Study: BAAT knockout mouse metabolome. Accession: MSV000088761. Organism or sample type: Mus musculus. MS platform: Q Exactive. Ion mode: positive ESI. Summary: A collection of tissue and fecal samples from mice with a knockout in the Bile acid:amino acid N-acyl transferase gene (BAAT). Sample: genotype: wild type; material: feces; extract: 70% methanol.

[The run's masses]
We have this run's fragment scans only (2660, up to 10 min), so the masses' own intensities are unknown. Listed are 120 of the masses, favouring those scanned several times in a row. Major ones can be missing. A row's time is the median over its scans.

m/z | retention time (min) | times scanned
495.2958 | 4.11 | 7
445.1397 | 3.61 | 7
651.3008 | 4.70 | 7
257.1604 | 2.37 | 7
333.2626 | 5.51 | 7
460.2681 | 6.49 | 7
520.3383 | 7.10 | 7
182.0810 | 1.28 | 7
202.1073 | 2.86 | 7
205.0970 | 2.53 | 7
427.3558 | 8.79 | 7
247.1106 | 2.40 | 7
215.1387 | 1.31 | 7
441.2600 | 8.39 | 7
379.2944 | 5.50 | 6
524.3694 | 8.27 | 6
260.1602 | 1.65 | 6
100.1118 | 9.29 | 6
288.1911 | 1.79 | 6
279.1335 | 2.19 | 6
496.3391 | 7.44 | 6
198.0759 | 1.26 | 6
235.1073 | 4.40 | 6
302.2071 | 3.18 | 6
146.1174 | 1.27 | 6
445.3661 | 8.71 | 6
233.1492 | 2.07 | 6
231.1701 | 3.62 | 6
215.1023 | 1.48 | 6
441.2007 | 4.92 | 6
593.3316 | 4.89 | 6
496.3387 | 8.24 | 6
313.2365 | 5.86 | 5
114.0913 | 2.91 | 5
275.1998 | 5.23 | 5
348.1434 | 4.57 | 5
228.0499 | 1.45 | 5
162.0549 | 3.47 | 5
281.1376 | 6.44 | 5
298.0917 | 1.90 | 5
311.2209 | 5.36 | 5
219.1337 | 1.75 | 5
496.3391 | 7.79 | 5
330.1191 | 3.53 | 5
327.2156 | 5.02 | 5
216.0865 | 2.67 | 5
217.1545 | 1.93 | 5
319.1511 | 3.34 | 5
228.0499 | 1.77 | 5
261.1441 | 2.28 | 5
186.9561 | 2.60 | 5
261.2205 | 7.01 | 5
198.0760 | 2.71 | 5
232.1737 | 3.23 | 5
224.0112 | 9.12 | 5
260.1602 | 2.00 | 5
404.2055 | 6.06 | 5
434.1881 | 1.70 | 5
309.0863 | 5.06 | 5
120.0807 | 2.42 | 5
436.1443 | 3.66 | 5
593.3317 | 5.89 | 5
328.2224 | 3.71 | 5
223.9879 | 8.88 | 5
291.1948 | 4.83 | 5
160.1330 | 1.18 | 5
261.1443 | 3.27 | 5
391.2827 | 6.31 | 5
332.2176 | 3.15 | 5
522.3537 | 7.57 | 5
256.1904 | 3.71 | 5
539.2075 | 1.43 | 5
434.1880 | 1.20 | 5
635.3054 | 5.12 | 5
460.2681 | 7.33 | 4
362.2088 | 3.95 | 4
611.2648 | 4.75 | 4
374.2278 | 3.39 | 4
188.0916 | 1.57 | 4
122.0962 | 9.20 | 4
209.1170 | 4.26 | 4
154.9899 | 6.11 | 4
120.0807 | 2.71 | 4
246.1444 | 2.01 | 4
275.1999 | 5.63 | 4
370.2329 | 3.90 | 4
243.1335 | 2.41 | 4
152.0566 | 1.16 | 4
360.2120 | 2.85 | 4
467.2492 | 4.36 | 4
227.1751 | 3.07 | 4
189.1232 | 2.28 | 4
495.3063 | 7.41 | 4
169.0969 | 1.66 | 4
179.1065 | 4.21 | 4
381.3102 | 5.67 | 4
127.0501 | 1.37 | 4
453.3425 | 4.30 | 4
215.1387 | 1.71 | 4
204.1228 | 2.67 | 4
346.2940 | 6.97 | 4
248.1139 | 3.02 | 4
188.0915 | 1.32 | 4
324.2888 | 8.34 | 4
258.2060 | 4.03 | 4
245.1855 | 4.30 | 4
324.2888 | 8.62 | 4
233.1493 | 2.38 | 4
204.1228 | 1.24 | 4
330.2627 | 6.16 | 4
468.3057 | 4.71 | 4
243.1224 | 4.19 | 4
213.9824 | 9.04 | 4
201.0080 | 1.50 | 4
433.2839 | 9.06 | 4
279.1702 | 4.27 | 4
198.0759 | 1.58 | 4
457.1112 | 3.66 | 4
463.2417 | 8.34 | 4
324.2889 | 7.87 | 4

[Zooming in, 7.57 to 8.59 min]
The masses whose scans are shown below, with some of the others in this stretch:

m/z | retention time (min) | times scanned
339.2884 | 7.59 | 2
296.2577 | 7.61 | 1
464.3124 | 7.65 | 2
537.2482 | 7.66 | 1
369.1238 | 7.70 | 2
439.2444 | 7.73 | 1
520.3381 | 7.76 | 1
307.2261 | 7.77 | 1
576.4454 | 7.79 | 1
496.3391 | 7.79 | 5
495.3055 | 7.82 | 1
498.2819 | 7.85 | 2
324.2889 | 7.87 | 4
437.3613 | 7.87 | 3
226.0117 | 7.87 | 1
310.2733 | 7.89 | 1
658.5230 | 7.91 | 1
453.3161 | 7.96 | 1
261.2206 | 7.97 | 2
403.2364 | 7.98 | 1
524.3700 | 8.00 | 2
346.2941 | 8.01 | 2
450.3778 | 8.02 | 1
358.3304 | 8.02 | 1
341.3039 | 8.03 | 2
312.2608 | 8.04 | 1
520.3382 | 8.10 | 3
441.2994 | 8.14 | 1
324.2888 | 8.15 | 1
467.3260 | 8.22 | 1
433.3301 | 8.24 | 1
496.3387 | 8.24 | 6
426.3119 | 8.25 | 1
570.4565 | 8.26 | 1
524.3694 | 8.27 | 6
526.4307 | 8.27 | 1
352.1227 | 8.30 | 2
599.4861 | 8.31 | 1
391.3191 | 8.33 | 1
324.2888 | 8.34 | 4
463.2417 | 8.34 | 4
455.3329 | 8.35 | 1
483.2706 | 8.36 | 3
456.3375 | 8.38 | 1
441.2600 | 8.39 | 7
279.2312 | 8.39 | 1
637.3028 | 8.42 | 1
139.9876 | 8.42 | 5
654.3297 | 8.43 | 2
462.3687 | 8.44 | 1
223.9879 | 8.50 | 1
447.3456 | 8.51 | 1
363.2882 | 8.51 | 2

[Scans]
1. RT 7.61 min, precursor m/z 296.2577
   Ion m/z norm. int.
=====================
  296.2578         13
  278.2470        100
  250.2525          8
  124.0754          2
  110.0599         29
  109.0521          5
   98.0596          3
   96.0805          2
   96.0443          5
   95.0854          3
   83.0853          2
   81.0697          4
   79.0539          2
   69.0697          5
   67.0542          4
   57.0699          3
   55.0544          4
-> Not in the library, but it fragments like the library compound (CCCCCCCCCCCCNCCCCCC(=O)O) offset by -4.0313 = -H4. That gives C18H33NO2 ([M+H]+). The link is tentative.

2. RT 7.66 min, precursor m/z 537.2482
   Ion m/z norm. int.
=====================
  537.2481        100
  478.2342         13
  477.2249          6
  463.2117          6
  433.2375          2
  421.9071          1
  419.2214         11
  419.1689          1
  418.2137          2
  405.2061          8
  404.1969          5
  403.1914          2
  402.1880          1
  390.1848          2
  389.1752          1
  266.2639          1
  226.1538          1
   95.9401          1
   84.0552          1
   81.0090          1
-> Ion C32H33N4O4+, likely [M+H]+ of C32H32N4O4; structure open. Estimated probability 0.97. Likely class: Tetrapyrroles and derivatives.
Chance of each structure for C32H32N4O4 [M+H]+:
- C=Cc1c(C)c2cc3cc(C)c(cc4nc(cc5nc(cc1[nH]2)C(C)=C5CCC(=O)O)C(CCC(=O)O)=C4C)[nH]3: 26%
- CCC1=C(C)C2=CC3=NC(=CC4=NC(=CC5=NC(=CC1=N2)C(C)=C5)C(C)=C4CCC(=O)O)C(CCC(=O)O)=C3C: 12%
- C=Cc1c(C)c2cc3nc(cc4[nH]c(cc5nc(cc1[nH]2)C(C)=C5CC)c(C)c4C(=O)O)C(CCC(=O)O)=C3C: 3%
- not listed: 59%

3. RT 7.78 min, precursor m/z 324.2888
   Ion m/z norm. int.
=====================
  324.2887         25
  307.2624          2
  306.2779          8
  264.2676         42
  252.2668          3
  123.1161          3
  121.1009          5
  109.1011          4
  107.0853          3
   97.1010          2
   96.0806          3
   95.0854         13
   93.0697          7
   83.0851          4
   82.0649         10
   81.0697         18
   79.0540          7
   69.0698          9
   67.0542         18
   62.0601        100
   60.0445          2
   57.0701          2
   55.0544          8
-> Assigned product ions: 264.2676 C18H34N+, 67.0542 C5H7+, 62.0601 C2H8NO+. Fragments are those of a N-acylethanolamine. Mass fits NAE 18:2, C20H37NO2, as [M+H]+. Double-bond position and branching are not determined.

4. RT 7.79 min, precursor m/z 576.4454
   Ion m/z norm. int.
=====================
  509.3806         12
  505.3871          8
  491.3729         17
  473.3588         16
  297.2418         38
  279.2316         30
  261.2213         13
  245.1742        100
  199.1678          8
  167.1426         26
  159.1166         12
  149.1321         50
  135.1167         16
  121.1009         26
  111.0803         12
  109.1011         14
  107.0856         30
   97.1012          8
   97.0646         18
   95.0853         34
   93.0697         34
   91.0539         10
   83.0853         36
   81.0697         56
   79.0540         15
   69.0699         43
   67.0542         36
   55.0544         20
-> Ion C31H62NO8+, likely [M+NH4]+ of C31H58O8; structure open. Estimated probability 0.99.

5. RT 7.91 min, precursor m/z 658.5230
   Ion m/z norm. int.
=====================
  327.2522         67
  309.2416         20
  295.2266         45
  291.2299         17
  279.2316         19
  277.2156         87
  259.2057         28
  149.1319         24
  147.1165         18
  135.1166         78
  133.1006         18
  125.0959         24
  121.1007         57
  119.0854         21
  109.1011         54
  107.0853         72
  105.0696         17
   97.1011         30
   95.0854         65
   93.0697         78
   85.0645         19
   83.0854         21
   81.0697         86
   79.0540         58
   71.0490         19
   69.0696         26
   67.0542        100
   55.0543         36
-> Ion C37H72NO8+, likely [M+NH4]+ of C37H68O8; structure open. Estimated probability 0.93.

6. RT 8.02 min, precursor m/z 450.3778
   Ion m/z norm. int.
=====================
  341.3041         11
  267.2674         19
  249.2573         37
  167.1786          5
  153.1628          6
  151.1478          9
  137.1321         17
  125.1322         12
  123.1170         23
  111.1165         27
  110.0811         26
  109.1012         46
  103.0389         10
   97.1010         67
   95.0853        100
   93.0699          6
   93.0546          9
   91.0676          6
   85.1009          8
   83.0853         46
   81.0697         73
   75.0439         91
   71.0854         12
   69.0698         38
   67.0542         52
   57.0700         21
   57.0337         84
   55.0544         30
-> Assigned product ions: 97.1010 C7H13+, 95.0853 C7H11+, 81.0697 C6H9+, 75.0439 C3H7O2+, 67.0542 C5H7+, 57.0337 C3H5O+. Ion C24H52NO6+, likely [M+NH4]+ of C24H48O6; structure open. Estimated probability 0.97. Likely class: Fatty Acyls.

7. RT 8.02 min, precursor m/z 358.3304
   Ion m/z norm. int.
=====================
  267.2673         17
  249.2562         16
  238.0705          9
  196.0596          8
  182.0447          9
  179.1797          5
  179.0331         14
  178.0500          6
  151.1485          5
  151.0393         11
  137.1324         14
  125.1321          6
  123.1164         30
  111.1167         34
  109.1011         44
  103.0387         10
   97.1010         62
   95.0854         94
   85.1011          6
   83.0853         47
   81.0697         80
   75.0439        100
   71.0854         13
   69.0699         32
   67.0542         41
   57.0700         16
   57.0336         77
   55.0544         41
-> Ion C21H44NO3+, likely [M+NH4]+ of C21H40O3; structure open. Estimated probability 0.92.

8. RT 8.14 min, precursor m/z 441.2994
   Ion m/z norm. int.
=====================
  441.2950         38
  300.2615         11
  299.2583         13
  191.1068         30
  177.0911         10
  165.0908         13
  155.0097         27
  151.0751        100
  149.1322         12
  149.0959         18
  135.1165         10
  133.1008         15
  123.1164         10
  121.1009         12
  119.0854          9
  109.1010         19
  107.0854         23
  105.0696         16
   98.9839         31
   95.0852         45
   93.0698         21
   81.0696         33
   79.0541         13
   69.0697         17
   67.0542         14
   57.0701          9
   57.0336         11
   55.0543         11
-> Formula only (level 4): ion C28H41O4+; adduct uncertain.

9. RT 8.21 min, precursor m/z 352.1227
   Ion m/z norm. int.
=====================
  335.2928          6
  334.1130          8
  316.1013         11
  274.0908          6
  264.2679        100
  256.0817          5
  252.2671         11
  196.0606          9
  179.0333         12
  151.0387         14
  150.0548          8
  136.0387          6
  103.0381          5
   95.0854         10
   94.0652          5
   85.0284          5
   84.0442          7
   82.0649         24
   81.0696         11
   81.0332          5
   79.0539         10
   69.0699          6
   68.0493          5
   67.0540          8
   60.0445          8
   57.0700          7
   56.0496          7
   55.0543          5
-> Neutral losses: 2 H2O to 316.1013. Ion formula probably C13H22NO10+. Some main peaks are unassigned, so the spectrum may be mixed.

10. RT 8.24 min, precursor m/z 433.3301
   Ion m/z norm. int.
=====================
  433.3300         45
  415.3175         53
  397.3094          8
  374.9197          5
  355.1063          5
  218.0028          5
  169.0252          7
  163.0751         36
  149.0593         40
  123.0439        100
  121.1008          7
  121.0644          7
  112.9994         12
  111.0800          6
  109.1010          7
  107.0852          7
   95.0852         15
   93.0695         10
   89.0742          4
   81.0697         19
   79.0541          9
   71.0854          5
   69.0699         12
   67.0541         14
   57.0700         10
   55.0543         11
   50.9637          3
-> Fragments: 163.0751 C10H11O2+, 149.0593 C9H9O2+, 123.0439 C7H7O2+. The ion is C27H45O4+. Estimated probability 0.99.

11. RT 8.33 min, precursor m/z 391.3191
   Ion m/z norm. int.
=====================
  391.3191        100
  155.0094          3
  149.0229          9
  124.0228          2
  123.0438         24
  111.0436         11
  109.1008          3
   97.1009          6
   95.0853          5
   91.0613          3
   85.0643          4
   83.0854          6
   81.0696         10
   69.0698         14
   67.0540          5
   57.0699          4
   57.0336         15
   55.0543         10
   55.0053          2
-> Assigned ions: 123.0438 C7H7O2+, 111.0436 C6H7O2+, 69.0698 C5H9+, 57.0336 C3H5O+. Ion C25H43O3+, likely [M+H]+ of C25H42O3; structure open. Estimated probability 0.78.
Chance of each structure for C25H42O3 [M+H]+:
- CCC(=O)CCCCCCCCCCCCCCCCc1cc(O)cc(O)c1 (in silico): 15%
- 1-(3,5-dihydroxyphenyl)nonadecan-1-one, CCCCCCCCCCCCCCCCCCC(=O)c1cc(O)cc(O)c1: 6%
- not listed: 79%

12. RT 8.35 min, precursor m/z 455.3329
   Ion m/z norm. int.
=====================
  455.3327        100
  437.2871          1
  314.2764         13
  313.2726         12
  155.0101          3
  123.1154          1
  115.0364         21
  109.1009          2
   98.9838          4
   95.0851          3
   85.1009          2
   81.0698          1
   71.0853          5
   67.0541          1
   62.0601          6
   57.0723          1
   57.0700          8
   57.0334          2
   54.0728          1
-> Assigned product ions: 313.2726 C19H37O3+, 115.0364 C3H8NaO3+, 95.0851 C7H11+, 85.1009 C6H13+, 71.0853 C5H11+, 57.0700 C4H9+. Ion C24H48NaO6+, likely [M+Na]+ of C24H48O6; structure open. Estimated probability 0.84.
Chance of each structure for C24H48O6 [M+Na]+:
- 3-(2,3-Dihydroxypropoxy)-2-hydroxypropyl stearate, CCCCCCCCCCCCCCCCCC(=O)OCC(O)COCC(O)CO: 6%
- CCCCCCCCCCCCCCCCCC(=O)OC(CO)COCC(O)CO: 5%
- CC(C)CCCCCCCCCCCCCCC(=O)OCC(O)COCC(O)CO: 4%
- [2-(2,3-dihydroxypropoxy)-3-hydroxypropyl] octadecanoate, CCCCCCCCCCCCCCCCCC(=O)OCC(CO)OCC(O)CO: 4%
- not listed: 81%

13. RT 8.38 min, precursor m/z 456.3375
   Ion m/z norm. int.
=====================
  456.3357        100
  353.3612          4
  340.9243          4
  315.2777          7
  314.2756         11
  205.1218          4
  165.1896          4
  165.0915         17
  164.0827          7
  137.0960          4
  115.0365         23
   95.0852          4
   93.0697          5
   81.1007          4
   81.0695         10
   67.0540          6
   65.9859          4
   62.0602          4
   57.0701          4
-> Ion formula probably C24H48NaO6+. What was isolated is the M+1 isotope of that ion. Estimated probability 0.54.

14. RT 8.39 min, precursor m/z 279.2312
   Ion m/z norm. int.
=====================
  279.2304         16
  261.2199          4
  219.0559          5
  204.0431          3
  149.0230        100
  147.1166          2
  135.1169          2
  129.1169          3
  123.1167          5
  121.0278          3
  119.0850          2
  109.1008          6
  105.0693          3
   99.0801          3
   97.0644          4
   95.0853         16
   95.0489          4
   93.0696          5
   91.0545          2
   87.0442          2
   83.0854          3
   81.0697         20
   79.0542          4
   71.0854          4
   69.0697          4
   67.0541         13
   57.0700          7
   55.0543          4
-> Assigned product ions: 109.1008 C8H13+, 95.0853 C7H11+, 93.0696 C7H9+, 81.0697 C6H9+, 67.0541 C5H7+, 57.0700 C4H9+. The ion is C18H31O2+. Some main peaks are unassigned, so the spectrum may be mixed.

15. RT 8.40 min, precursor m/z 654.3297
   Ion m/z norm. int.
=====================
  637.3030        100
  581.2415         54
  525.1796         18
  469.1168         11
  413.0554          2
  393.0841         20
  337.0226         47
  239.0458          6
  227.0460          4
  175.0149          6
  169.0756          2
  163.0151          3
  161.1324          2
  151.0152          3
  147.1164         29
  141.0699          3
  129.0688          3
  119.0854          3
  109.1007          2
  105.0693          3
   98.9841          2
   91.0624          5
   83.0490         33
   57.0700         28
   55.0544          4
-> Neutral losses: NH3 to 637.3030. Peaks explained: 637.3030 C33H51O8P2+, 581.2415 C29H43O8P2+, 337.0226 C11H15O8P2+. Tentatively CC(C)(C)c1ccc(OP2(=O)OCC3(CO2)COP(=O)(Oc2ccc(C(C)(C)C)cc2C(C)(C)C)OC3)c(C(C)(C)C)c1 (C33H50O8P2, [M+NH4]+). Estimated probability 0.51.
Chance of each structure for C33H50O8P2 [M+NH4]+:
- CC(C)(C)c1ccc(OP2(=O)OCC3(CO2)COP(=O)(Oc2ccc(C(C)(C)C)cc2C(C)(C)C)OC3)c(C(C)(C)C)c1: 51%
- not listed: 49%

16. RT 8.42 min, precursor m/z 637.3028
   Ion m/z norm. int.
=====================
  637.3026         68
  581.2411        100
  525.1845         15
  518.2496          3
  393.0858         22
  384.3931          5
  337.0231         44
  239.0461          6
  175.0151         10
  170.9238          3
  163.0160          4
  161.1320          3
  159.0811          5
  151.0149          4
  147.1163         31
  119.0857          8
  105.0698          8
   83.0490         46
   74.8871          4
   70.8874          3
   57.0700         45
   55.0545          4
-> Elutes with scan 15, and the two masses fit one molecule, C33H50O8P2, as [M+NH4]+ there and [M+H]+ here. So this ion is probably C33H51O8P2+.

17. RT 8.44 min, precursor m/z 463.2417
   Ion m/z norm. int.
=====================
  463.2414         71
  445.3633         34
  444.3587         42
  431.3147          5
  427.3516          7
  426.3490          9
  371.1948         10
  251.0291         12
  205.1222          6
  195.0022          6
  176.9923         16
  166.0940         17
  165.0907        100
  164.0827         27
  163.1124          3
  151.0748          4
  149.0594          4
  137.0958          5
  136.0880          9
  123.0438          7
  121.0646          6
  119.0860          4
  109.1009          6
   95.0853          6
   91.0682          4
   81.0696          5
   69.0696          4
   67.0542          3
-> Probably LPG O-14:1, C20H41O8P, as [M+Na]+. Estimated probability 0.79.

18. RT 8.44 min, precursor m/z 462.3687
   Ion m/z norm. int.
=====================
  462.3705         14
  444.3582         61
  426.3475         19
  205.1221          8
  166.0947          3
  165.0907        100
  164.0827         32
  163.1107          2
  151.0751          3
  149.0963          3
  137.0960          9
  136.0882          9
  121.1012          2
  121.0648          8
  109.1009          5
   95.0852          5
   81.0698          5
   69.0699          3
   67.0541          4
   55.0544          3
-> Neutral losses: H2O to 444.3582, 2 H2O to 426.3475. Low-mass fragments fit 137.0960 C9H13O+, 121.0648 C8H9O+, 109.1009 C8H13+, 95.0852 C7H11+. Tentative formulas, best first: C25H53NO4P+, score 0.65; C27H48N3O3+, score 0.32. Top candidate: [M+H]+ of C25H52NO4P. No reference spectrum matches.

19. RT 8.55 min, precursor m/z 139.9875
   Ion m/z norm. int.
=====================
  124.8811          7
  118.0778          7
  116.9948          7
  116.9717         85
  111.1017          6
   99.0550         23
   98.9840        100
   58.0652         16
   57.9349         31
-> Likely inorganic or metal-containing ion. This scan alone may not settle the call. Estimated probability 0.78.

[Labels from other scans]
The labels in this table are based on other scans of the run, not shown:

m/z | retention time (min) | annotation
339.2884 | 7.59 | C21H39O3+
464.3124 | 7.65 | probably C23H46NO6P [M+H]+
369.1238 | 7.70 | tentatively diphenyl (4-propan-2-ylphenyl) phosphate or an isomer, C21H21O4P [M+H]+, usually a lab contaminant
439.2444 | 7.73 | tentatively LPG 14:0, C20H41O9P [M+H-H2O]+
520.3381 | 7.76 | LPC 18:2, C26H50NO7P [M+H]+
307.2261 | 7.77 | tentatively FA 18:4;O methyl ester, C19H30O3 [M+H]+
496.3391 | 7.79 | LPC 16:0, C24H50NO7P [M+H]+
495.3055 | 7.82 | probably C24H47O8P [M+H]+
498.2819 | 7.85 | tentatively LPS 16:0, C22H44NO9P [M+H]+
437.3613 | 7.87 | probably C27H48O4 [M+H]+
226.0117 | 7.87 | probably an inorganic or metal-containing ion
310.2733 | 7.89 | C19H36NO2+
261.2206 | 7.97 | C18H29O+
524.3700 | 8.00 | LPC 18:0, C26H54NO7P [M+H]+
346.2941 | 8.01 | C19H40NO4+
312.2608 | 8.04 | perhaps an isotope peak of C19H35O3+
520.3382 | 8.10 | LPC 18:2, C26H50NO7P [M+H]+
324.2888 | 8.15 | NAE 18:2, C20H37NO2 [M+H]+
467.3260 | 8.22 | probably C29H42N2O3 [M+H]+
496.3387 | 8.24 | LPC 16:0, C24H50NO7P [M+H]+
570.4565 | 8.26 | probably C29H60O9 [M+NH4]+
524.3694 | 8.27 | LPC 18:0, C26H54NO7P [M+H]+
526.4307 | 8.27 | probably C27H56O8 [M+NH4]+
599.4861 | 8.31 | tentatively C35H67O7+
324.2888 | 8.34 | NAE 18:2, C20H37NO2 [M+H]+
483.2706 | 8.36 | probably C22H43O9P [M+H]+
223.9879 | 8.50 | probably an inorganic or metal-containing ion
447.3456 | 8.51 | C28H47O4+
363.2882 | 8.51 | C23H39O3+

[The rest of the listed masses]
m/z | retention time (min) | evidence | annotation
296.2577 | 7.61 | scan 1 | probably C18H33NO2 [M+H]+
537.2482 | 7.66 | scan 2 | probably C32H32N4O4 [M+H]+
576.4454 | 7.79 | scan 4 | probably C31H58O8 [M+NH4]+
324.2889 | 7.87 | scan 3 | NAE 18:2, C20H37NO2 [M+H]+
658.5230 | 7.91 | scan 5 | probably C37H68O8 [M+NH4]+
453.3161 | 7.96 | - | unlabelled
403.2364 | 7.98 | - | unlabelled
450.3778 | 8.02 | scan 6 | probably C24H48O6 [M+NH4]+
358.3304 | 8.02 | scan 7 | probably C21H40O3 [M+NH4]+
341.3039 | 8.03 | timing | probably [M+H]+ of the molecule that gives 358.3304 (C21H40O3)
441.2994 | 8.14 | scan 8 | C28H41O4+
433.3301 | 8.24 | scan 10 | C27H45O4+
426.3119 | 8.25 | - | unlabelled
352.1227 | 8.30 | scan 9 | tentatively C13H22NO10+ (the spectrum may be mixed)
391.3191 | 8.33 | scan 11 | probably C25H42O3 [M+H]+
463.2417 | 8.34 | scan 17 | likely LPG O-14:1, C20H41O8P [M+Na]+
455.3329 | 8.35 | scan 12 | probably C24H48O6 [M+Na]+
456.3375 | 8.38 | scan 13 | perhaps an isotope peak of C24H48NaO6+
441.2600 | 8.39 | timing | probably [M+H]+ of the molecule that gives 463.2417 (likely LPG O-14:1)
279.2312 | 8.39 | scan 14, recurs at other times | probably C18H31O2+ (the spectrum may be mixed) (perhaps background, or a peak's tail)
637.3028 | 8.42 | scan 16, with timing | probably [M+H]+ of the molecule that gives 654.3297 (C33H50O8P2), usually a lab contaminant
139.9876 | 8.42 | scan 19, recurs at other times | probably an inorganic or metal-containing ion (perhaps background, or a peak's tail)
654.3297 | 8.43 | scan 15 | tentatively CC(C)(C)c1ccc(OP2(=O)OCC3(CO2)COP(=O)(Oc2ccc(C(C)(C)C)cc2C(C)(C)C)OC3)c(C(C)(C)C)c1, C33H50O8P2 [M+NH4]+, usually a lab contaminant
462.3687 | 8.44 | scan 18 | unlabelled

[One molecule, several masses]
- At 8.02 min, 2 masses probably come from one molecule, C21H40O3: 358.3304 [M+NH4]+ and 341.3039 [M+H]+.
- At 8.34 min, 2 masses probably come from one molecule, likely LPG O-14:1 (C20H41O8P): 463.2417 [M+Na]+ and 441.2600 [M+H]+.
- At 8.43 min, 2 masses probably come from one molecule, tentatively CC(C)(C)c1ccc(OP2(=O)OCC3(CO2)COP(=O)(Oc2ccc(C(C)(C)C)cc2C(C)(C)C)OC3)c(C(C)(C)C)c1 (C33H50O8P2), usually a lab contaminant: 654.3297 [M+NH4]+ and 637.3028 [M+H]+.